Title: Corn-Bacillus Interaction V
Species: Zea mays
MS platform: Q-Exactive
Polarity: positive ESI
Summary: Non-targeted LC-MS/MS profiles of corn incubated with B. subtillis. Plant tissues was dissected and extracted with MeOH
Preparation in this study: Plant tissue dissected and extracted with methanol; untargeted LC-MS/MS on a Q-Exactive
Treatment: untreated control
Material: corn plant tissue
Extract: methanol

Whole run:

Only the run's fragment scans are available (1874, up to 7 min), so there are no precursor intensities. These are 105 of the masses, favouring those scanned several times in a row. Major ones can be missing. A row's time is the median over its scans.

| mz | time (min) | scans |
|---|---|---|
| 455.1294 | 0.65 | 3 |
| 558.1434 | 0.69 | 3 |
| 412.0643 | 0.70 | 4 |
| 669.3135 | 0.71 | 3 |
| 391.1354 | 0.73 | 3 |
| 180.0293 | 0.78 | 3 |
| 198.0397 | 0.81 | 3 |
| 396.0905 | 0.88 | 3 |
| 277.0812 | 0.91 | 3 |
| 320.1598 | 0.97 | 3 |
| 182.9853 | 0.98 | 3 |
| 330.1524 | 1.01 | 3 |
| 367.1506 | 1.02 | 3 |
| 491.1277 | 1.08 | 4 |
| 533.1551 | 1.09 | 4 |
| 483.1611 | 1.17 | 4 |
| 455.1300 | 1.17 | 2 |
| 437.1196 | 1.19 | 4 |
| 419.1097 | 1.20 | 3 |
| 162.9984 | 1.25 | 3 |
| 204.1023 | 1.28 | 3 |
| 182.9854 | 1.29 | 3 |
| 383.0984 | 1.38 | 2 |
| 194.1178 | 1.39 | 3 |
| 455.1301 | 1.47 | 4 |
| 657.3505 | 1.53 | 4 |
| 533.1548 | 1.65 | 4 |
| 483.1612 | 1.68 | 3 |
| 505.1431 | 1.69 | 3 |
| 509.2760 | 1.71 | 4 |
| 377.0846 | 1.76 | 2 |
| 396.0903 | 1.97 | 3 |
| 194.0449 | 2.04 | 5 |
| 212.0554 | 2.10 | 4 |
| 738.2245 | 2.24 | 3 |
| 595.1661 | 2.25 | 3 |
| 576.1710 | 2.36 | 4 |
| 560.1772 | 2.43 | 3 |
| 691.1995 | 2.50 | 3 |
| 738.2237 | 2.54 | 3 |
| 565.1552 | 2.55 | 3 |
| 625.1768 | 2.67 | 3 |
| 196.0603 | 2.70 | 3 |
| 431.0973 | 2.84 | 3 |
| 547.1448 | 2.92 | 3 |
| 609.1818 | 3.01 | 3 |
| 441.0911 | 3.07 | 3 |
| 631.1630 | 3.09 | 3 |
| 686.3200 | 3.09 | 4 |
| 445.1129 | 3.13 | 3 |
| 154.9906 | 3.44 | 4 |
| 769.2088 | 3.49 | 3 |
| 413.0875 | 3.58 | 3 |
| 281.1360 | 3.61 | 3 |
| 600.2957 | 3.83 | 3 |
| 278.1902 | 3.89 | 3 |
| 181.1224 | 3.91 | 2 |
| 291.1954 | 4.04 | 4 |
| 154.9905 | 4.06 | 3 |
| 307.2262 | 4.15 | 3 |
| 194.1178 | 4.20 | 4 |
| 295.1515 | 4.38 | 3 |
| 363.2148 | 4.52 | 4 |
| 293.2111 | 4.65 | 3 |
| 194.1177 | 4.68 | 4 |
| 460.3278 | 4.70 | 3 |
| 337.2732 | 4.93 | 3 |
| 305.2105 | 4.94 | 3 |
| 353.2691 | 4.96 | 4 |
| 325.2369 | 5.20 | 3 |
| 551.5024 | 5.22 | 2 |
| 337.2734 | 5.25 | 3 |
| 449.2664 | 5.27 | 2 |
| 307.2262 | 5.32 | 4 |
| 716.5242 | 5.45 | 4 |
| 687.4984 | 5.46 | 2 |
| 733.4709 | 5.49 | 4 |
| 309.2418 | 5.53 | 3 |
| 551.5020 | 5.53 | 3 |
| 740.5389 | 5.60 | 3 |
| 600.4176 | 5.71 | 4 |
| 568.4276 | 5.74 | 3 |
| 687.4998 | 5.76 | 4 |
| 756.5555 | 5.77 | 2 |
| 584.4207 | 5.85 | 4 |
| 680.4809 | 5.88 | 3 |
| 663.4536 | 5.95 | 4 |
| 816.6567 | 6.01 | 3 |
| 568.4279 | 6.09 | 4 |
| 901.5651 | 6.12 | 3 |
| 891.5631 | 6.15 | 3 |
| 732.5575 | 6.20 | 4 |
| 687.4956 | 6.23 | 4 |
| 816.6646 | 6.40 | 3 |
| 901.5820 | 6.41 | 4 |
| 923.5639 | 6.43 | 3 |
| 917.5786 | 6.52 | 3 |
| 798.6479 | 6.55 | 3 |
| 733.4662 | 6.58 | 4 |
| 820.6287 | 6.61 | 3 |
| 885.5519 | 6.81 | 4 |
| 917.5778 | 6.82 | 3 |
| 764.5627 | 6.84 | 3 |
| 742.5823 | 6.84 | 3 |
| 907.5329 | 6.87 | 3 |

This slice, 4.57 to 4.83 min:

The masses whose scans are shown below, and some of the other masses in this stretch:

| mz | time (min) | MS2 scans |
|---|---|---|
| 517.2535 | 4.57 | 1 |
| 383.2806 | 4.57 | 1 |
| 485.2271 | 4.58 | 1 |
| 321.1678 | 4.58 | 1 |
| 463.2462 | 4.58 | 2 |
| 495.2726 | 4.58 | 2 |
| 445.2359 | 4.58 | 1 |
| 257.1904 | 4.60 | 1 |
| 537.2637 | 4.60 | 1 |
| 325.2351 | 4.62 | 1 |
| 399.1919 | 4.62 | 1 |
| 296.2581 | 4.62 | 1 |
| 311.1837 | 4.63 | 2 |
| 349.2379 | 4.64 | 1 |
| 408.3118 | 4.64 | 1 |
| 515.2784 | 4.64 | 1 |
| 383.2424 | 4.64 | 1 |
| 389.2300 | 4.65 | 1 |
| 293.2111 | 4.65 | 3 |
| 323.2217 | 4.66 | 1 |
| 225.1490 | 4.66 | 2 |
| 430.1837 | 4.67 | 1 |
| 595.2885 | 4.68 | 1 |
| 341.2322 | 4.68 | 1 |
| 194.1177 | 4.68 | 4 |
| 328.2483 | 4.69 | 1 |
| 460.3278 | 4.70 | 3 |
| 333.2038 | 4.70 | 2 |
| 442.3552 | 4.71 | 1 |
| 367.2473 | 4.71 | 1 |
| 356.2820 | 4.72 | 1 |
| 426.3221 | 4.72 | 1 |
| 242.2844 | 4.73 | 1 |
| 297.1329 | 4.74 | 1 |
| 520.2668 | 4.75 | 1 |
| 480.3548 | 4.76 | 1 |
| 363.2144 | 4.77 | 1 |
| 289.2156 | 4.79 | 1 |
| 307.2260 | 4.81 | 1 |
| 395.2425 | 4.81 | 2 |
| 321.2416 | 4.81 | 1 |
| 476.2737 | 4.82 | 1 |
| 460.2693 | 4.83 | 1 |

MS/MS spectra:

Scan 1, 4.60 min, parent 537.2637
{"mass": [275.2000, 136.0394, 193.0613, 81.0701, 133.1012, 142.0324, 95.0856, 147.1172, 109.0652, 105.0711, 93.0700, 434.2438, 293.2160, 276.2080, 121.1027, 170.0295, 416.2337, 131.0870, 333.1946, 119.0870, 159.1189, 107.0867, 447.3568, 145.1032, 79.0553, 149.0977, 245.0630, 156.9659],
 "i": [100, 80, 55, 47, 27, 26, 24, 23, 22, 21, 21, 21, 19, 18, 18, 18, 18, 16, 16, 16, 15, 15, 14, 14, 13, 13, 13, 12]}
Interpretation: Low-mass fragments fit 147.1172 C11H15+, 133.1012 C10H13+, 109.0652 C7H9O+, 95.0856 C7H11+, 93.0700 C7H9+, 81.0701 C6H9+, 79.0553 C6H7+.

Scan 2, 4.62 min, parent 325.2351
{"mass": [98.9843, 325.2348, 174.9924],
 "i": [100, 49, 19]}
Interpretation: Tentative composition C19H33O4+. This scan alone may not settle the call. Much of the strong signal is not assigned to this ion.

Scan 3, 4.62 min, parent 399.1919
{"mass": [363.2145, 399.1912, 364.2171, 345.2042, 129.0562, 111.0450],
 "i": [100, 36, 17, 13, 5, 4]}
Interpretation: C19H33ClNaO5+; most likely C19H33ClO5 as [M+Na]+. No structure assigned.
Annotated peaks:
m/z 111.0450 C6H7O2+
m/z 363.2145 C19H32NaO5+ loss of HCl
m/z 399.1912 C19H33ClNaO5+ (precursor)
Structure candidates for C19H33ClO5 [M+Na]+, most likely first:
O=C(O)CCCCCCC1C(O)CC(O)C1C(O)=CCCCCCCl: 0.07
O=C(O)CCCCCCC1C(O)CC(O)C1C=CC(O)CCCCCl: 0.04
other: 0.89

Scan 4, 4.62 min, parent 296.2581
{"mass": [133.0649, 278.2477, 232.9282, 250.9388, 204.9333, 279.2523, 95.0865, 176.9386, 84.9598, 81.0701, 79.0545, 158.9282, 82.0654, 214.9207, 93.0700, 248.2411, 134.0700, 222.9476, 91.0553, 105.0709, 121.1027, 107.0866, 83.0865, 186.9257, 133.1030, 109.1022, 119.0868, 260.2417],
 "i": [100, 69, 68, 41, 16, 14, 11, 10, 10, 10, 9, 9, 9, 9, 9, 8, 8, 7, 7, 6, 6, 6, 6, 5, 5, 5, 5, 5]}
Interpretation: Tentatively the lipid SPB 18:3;O2 (C18H33NO2, [M+H]+).
Annotated peaks:
m/z 79.0545 C6H7+
m/z 81.0701 C6H9+
m/z 82.0654 C5H8N+
m/z 83.0865 C6H11+
m/z 91.0553 C7H7+
m/z 93.0700 C7H9+
m/z 95.0865 C7H11+
m/z 105.0709 C8H9+
m/z 107.0866 C8H11+ loss of C10H23NO2
m/z 109.1022 C8H13+ loss of C10H21NO2
m/z 133.0649 C9H9O+
m/z 278.2477 C18H32NO+ loss of H2O

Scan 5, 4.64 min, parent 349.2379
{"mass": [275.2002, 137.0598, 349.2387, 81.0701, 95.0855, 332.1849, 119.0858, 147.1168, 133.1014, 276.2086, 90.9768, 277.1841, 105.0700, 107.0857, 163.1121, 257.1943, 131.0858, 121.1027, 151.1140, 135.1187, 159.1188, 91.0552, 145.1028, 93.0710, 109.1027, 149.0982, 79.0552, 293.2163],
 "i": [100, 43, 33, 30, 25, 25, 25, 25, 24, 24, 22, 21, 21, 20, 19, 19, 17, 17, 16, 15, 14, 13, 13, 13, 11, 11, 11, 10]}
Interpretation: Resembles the [M+H-2H2O]+ spectrum of FA 18:2;O3 (m/z 293.2111); the precursor differs by +C3H4O. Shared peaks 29, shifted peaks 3. Ion formula C21H33O4+. The scaffold is a hypothesis.
Annotated peaks:
m/z 79.0552 C6H7+
m/z 81.0701 C6H9+
m/z 91.0552 C7H7+
m/z 95.0855 C7H11+
m/z 105.0700 C8H9+
m/z 107.0857 C8H11+
m/z 119.0858 C9H11+
m/z 131.0858 C10H11+
m/z 133.1014 C10H13+
m/z 147.1168 C11H15+
m/z 163.1121 C11H15O+ loss of C10H18O3
m/z 275.2002 C18H27O2+ loss of C3H6O2
m/z 349.2387 C21H33O4+ (precursor)

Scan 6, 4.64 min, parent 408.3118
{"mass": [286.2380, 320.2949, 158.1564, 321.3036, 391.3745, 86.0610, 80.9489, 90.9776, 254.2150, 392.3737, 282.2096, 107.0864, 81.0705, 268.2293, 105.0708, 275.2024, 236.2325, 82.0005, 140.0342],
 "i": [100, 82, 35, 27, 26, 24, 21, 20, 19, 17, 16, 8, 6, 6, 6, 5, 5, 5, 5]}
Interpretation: Tentative composition C24H42NO4+. This scan alone may not settle the call.
Annotated peaks:
m/z 81.0705 C6H9+
m/z 86.0610 C4H8NO+
m/z 105.0708 C8H9+
m/z 107.0864 C8H11+
m/z 140.0342 C6H6NO3+
m/z 275.2024 C18H27O2+ loss of C6H15NO2
m/z 286.2380 C16H32NO3+ loss of C8H10O
m/z 320.2949 C21H38NO+ loss of C3H4O3

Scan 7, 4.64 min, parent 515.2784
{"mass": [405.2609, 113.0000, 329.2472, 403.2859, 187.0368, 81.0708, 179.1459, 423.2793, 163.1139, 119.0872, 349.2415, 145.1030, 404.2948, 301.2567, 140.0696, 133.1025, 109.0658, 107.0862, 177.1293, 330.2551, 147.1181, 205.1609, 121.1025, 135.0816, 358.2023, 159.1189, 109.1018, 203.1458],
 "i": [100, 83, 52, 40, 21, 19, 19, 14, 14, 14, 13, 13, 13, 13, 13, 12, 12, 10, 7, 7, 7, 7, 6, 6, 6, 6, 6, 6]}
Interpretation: Low-mass fragments fit 109.1018 C8H13+, 109.0658 C7H9O+, 107.0862 C8H11+, 81.0708 C6H9+.

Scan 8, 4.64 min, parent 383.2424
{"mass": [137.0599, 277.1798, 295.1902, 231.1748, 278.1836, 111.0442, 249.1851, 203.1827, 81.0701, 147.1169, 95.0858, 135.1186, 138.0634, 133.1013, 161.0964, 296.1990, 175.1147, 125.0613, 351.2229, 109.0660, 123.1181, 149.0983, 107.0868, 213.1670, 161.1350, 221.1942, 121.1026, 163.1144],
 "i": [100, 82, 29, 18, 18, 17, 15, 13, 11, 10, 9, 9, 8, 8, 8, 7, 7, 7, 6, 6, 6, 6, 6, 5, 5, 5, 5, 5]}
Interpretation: C21H35O6+; most likely C21H34O6 as [M+H]+. No structure assigned.
Annotated peaks:
m/z 81.0701 C6H9+
m/z 95.0858 C7H11+
m/z 111.0442 C6H7O2+
m/z 133.1013 C10H13+
m/z 137.0599 C8H9O2+
m/z 147.1169 C11H15+
m/z 161.0964 C11H13O+
m/z 231.1748 C16H23O+ loss of C5H12O5
m/z 249.1851 C16H25O2+ loss of C5H10O4
m/z 277.1798 C17H25O3+ loss of C4H10O3
m/z 295.1902 C17H27O4+ loss of C4H8O2

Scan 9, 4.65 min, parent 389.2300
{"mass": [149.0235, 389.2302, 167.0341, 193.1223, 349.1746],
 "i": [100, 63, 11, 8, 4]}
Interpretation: Tentative composition C21H34NaO5+. This ion alone may not settle the call.
Annotated peaks:
m/z 149.0235 C8H5O3+
m/z 167.0341 C8H7O4+
m/z 193.1223 C12H17O2+ loss of C9H17NaO3
m/z 389.2302 C21H34NaO5+ (precursor)

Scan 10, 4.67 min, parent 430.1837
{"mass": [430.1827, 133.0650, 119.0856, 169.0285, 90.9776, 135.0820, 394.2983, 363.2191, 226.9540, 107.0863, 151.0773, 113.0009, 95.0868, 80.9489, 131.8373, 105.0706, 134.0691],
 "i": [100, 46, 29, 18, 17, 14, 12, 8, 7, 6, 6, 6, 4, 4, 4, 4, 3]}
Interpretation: Tentative composition C21H29NNaO7+. This ion alone may not settle the call.
Annotated peaks:
m/z 105.0706 C8H9+
m/z 107.0863 C8H11+
m/z 119.0856 C9H11+
m/z 133.0650 C9H9O+
m/z 430.1827 C21H29NNaO7+ (precursor)

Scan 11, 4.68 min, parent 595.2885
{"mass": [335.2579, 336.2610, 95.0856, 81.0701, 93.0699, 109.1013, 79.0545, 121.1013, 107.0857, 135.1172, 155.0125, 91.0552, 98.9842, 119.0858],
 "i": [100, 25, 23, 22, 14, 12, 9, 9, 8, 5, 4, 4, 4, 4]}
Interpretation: Probably LPI 18:3, C27H47O12P, as [M+H]+.
Annotated peaks:
m/z 79.0545 C6H7+
m/z 81.0701 C6H9+
m/z 91.0552 C7H7+
m/z 93.0699 C7H9+
m/z 95.0856 C7H11+
m/z 98.9842 H4O4P+
m/z 107.0857 C8H11+
m/z 109.1013 C8H13+
m/z 119.0858 C9H11+
m/z 121.1013 C9H13+
m/z 135.1172 C10H15+
m/z 335.2579 C21H35O3+

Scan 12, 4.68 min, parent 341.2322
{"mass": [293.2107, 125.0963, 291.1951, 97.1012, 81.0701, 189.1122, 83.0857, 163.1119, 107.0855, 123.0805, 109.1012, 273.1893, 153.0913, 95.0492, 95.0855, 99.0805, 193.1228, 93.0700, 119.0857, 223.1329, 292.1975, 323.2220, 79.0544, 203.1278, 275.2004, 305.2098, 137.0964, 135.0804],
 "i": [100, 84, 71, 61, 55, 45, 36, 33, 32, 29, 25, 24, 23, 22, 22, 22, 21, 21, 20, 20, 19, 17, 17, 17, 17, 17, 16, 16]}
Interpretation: Composition C19H33O5+; not identified further.
Annotated peaks:
m/z 79.0544 C6H7+
m/z 81.0701 C6H9+
m/z 83.0857 C6H11+
m/z 93.0700 C7H9+
m/z 95.0492 C6H7O+
m/z 95.0855 C7H11+
m/z 97.1012 C7H13+
m/z 99.0805 C6H11O+
m/z 107.0855 C8H11+
m/z 109.1012 C8H13+
m/z 119.0857 C9H11+
m/z 123.0805 C8H11O+
m/z 125.0963 C8H13O+
m/z 135.0804 C9H11O+
m/z 137.0964 C9H13O+
m/z 153.0913 C9H13O2+ loss of C10H20O3
m/z 163.1119 C11H15O+ loss of C8H18O4
m/z 189.1122 C9H17O4+ loss of C10H16O
m/z 193.1228 C12H17O2+ loss of C7H16O3
m/z 203.1278 C10H19O4+ loss of C9H14O
m/z 223.1329 C13H19O3+ loss of C6H14O2
m/z 275.2004 C18H27O2+
m/z 291.1951 C18H27O3+
m/z 293.2107 C18H29O3+ loss of CH4O2
m/z 305.2098 C19H29O3+ loss of 2 H2O
m/z 323.2220 C19H31O4+ loss of H2O

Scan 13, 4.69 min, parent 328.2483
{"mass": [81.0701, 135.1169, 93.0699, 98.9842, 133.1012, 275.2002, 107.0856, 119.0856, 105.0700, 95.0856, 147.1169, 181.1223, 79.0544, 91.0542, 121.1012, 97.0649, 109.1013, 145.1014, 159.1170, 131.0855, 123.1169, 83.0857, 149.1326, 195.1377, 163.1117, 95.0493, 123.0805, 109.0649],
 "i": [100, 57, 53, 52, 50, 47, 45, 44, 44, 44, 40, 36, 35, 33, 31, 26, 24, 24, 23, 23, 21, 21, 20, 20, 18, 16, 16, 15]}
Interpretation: C18H34NO4+; most likely C18H30O4 as [M+NH4]+. No structure assigned.
Annotated peaks:
m/z 79.0544 C6H7+
m/z 81.0701 C6H9+
m/z 83.0857 C6H11+
m/z 91.0542 C7H7+
m/z 93.0699 C7H9+
m/z 95.0493 C6H7O+
m/z 95.0856 C7H11+
m/z 97.0649 C6H9O+
m/z 105.0700 C8H9+
m/z 107.0856 C8H11+
m/z 109.0649 C7H9O+
m/z 109.1013 C8H13+
m/z 119.0856 C9H11+
m/z 121.1012 C9H13+
m/z 123.0805 C8H11O+
m/z 123.1169 C9H15+
m/z 131.0855 C10H11+
m/z 133.1012 C10H13+
m/z 135.1169 C10H15+ loss of C8H19NO4
m/z 145.1014 C11H13+
m/z 147.1169 C11H15+
m/z 149.1326 C11H17+ loss of C7H17NO4
m/z 159.1170 C12H15+
m/z 163.1117 C11H15O+
m/z 181.1223 C11H17O2+ loss of C7H17NO2
m/z 195.1377 C12H19O2+ loss of C6H15NO2
m/z 275.2002 C18H27O2+ loss of 2 H2O + NH3

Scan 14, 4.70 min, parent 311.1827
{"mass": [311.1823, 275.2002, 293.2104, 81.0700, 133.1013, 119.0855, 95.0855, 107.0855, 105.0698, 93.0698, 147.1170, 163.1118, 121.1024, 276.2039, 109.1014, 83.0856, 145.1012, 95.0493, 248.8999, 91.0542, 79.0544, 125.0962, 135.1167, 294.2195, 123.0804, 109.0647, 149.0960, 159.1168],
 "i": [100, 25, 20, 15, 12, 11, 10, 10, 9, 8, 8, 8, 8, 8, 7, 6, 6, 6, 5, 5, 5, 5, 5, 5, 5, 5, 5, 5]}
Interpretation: Low-mass fragments fit 159.1168 C12H15+, 147.1170 C11H15+, 145.1012 C11H13+, 135.1167 C10H15+, 133.1013 C10H13+, 119.0855 C9H11+, 109.1014 C8H13+, 107.0855 C8H11+, 105.0698 C8H9+, 95.0855 C7H11+, 93.0698 C7H9+, 91.0542 C7H7+, 83.0856 C6H11+, 81.0700 C6H9+, 79.0544 C6H7+.

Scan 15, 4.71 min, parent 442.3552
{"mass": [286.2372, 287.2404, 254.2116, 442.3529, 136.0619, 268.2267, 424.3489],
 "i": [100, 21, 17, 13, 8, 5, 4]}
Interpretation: Tentative composition C25H48NO5+.
Annotated peaks:
m/z 254.2116 C15H28NO2+ loss of C10H20O3
m/z 268.2267 C16H30NO2+ loss of C9H18O3
m/z 286.2372 C16H32NO3+ loss of C9H16O2
m/z 442.3529 C25H48NO5+ (precursor)

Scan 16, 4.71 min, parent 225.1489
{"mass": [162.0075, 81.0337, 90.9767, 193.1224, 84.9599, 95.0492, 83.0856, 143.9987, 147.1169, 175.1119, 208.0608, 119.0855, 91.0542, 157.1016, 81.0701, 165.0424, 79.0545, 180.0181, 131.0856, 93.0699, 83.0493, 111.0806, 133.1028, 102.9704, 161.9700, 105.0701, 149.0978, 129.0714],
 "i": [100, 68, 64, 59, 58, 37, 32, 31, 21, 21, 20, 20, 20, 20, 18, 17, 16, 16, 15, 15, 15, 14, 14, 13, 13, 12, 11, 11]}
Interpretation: C13H21O3+; most likely C13H20O3 as [M+H]+. No structure assigned.
Annotated peaks:
m/z 79.0545 C6H7+ loss of C7H14O3
m/z 81.0337 C5H5O+ loss of C8H16O2
m/z 81.0701 C6H9+ loss of C7H12O3
m/z 83.0493 C5H7O+ loss of C8H14O2
m/z 83.0856 C6H11+ loss of C7H10O3
m/z 91.0542 C7H7+ loss of C6H14O3
m/z 93.0699 C7H9+ loss of C6H12O3
m/z 95.0492 C6H7O+ loss of C7H14O2
m/z 105.0701 C8H9+ loss of C5H12O3
m/z 111.0806 C7H11O+ loss of C6H10O2
m/z 119.0855 C9H11+ loss of C4H10O3
m/z 131.0856 C10H11+
m/z 147.1169 C11H15+ loss of C2H6O3
m/z 157.1016 C12H13+
m/z 175.1119 C12H15O+
m/z 193.1224 C12H17O2+ loss of CH4O
Structure candidates for C13H20O3 [M+H]+, most likely first:
methyl 8-(furan-2-yl)octanoate, COC(=O)CCCCCCCc1ccco1: 0.38
other: 0.62

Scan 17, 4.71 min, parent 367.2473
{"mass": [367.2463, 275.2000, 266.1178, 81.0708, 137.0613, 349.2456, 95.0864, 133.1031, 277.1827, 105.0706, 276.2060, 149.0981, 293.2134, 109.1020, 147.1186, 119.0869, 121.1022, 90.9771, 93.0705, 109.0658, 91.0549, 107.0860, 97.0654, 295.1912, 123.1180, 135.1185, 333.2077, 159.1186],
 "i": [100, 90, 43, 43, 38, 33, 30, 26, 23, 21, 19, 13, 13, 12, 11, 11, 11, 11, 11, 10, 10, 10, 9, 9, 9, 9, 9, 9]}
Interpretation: Composition C21H35O5+; not identified further. This scan alone may not settle the call.
Annotated peaks:
m/z 81.0708 C6H9+
m/z 91.0549 C7H7+
m/z 93.0705 C7H9+
m/z 95.0864 C7H11+
m/z 97.0654 C6H9O+
m/z 105.0706 C8H9+
m/z 107.0860 C8H11+
m/z 109.0658 C7H9O+
m/z 109.1020 C8H13+
m/z 121.1022 C9H13+
m/z 275.2000 C18H27O2+ loss of C3H8O3
m/z 295.1912 C17H27O4+ loss of C4H8O
m/z 333.2077 C20H29O4+
m/z 367.2463 C21H35O5+ (precursor)

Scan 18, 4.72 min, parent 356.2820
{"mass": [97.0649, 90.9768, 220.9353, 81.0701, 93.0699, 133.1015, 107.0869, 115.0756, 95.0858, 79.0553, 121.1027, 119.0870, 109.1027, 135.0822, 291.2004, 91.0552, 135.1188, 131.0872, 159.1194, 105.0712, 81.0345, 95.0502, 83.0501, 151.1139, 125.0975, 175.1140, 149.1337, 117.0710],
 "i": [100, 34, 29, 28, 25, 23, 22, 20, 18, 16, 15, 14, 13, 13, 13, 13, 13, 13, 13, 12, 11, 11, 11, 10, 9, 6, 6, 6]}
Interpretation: Tentative composition C20H38NO4+.
Annotated peaks:
m/z 79.0553 C6H7+
m/z 81.0345 C5H5O+
m/z 81.0701 C6H9+
m/z 83.0501 C5H7O+
m/z 91.0552 C7H7+
m/z 93.0699 C7H9+
m/z 95.0502 C6H7O+
m/z 95.0858 C7H11+
m/z 97.0649 C6H9O+
m/z 115.0756 C6H11O2+
m/z 117.0710 C9H9+
m/z 133.1015 C10H13+

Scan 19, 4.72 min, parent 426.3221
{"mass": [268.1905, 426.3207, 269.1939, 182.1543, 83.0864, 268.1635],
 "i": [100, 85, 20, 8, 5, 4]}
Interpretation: Ranked ion formulas (unconfirmed): C24H44NO5+ 0.71. If C24H44NO5+: fragment formulas: 268.1905 C15H26NO3+, 182.1543 C11H20NO+, 83.0864 C6H11+.

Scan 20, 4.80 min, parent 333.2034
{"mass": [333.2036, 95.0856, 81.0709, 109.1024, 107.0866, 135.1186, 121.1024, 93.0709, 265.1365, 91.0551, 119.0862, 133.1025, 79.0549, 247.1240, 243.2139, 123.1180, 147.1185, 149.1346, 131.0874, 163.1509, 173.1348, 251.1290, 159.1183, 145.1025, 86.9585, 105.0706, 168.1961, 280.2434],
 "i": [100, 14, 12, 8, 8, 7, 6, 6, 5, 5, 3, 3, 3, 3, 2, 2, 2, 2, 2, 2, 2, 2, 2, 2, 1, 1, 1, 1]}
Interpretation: Comes out with scan 13, and together they fit one molecule, C18H30O4, as [M+NH4]+ there and [M+Na]+ here. From this scan alone: Low-mass fragments fit 119.0862 C9H11+, 107.0866 C8H11+, 105.0706 C8H9+, 95.0856 C7H11+, 93.0709 C7H9+, 91.0551 C7H7+, 81.0709 C6H9+, 79.0549 C6H7+.

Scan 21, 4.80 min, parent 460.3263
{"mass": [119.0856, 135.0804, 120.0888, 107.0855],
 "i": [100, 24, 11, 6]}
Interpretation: Low-mass fragments fit 119.0856 C9H11+, 107.0855 C8H11+.

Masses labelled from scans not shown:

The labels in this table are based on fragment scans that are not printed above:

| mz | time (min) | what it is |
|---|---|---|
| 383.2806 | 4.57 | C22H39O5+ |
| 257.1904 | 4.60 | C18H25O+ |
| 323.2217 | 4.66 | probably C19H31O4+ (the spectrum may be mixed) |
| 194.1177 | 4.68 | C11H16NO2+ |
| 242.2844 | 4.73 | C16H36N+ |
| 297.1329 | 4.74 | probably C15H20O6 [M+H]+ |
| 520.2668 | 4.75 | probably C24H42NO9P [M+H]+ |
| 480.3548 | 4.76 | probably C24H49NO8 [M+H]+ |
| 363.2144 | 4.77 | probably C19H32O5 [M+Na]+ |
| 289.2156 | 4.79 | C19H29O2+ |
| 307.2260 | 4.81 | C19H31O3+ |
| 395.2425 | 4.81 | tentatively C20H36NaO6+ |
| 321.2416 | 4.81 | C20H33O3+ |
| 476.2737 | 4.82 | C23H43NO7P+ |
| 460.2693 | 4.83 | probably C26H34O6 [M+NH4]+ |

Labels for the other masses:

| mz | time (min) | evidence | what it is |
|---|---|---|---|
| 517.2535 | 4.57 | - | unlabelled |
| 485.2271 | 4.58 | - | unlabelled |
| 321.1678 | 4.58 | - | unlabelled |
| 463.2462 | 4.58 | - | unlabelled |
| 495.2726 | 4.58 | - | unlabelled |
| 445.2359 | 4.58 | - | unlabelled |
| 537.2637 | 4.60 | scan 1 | unlabelled |
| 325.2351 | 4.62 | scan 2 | tentatively C19H33O4+ (the spectrum may be mixed) |
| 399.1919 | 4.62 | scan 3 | probably C19H33ClO5 [M+Na]+ |
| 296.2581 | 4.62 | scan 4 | tentatively SPB 18:3;O2, C18H33NO2 [M+H]+ |
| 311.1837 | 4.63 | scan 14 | unlabelled |
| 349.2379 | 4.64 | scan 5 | C21H33O4+ |
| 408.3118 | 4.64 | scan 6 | tentatively C24H42NO4+ |
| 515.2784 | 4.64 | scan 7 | unlabelled |
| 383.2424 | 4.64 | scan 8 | probably C21H34O6 [M+H]+ |
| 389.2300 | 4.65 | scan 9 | tentatively C21H34NaO5+ |
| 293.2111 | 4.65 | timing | probably [M+H-H2O]+ of the molecule that gives 328.2483 (C18H30O4) |
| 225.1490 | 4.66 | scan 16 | probably C13H20O3 [M+H]+ |
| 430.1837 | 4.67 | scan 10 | tentatively C21H29NNaO7+ |
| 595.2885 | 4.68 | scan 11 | likely LPI 18:3, C27H47O12P [M+H]+ |
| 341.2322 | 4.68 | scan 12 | C19H33O5+ |
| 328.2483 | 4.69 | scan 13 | probably C18H30O4 [M+NH4]+ |
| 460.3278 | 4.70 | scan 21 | unlabelled |
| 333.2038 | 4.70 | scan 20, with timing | probably [M+Na]+ of the molecule that gives 328.2483 (C18H30O4) |
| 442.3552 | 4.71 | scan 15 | tentatively C25H48NO5+ |
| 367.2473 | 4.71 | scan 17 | probably C21H35O5+ |
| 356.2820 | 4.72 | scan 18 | tentatively C20H38NO4+ |
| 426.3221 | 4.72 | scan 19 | unlabelled |

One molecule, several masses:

- At 4.69 min, 3 masses probably come from one molecule, C18H30O4: 328.2483 [M+NH4]+, 333.2038 [M+Na]+ and 293.2111 [M+H-H2O]+.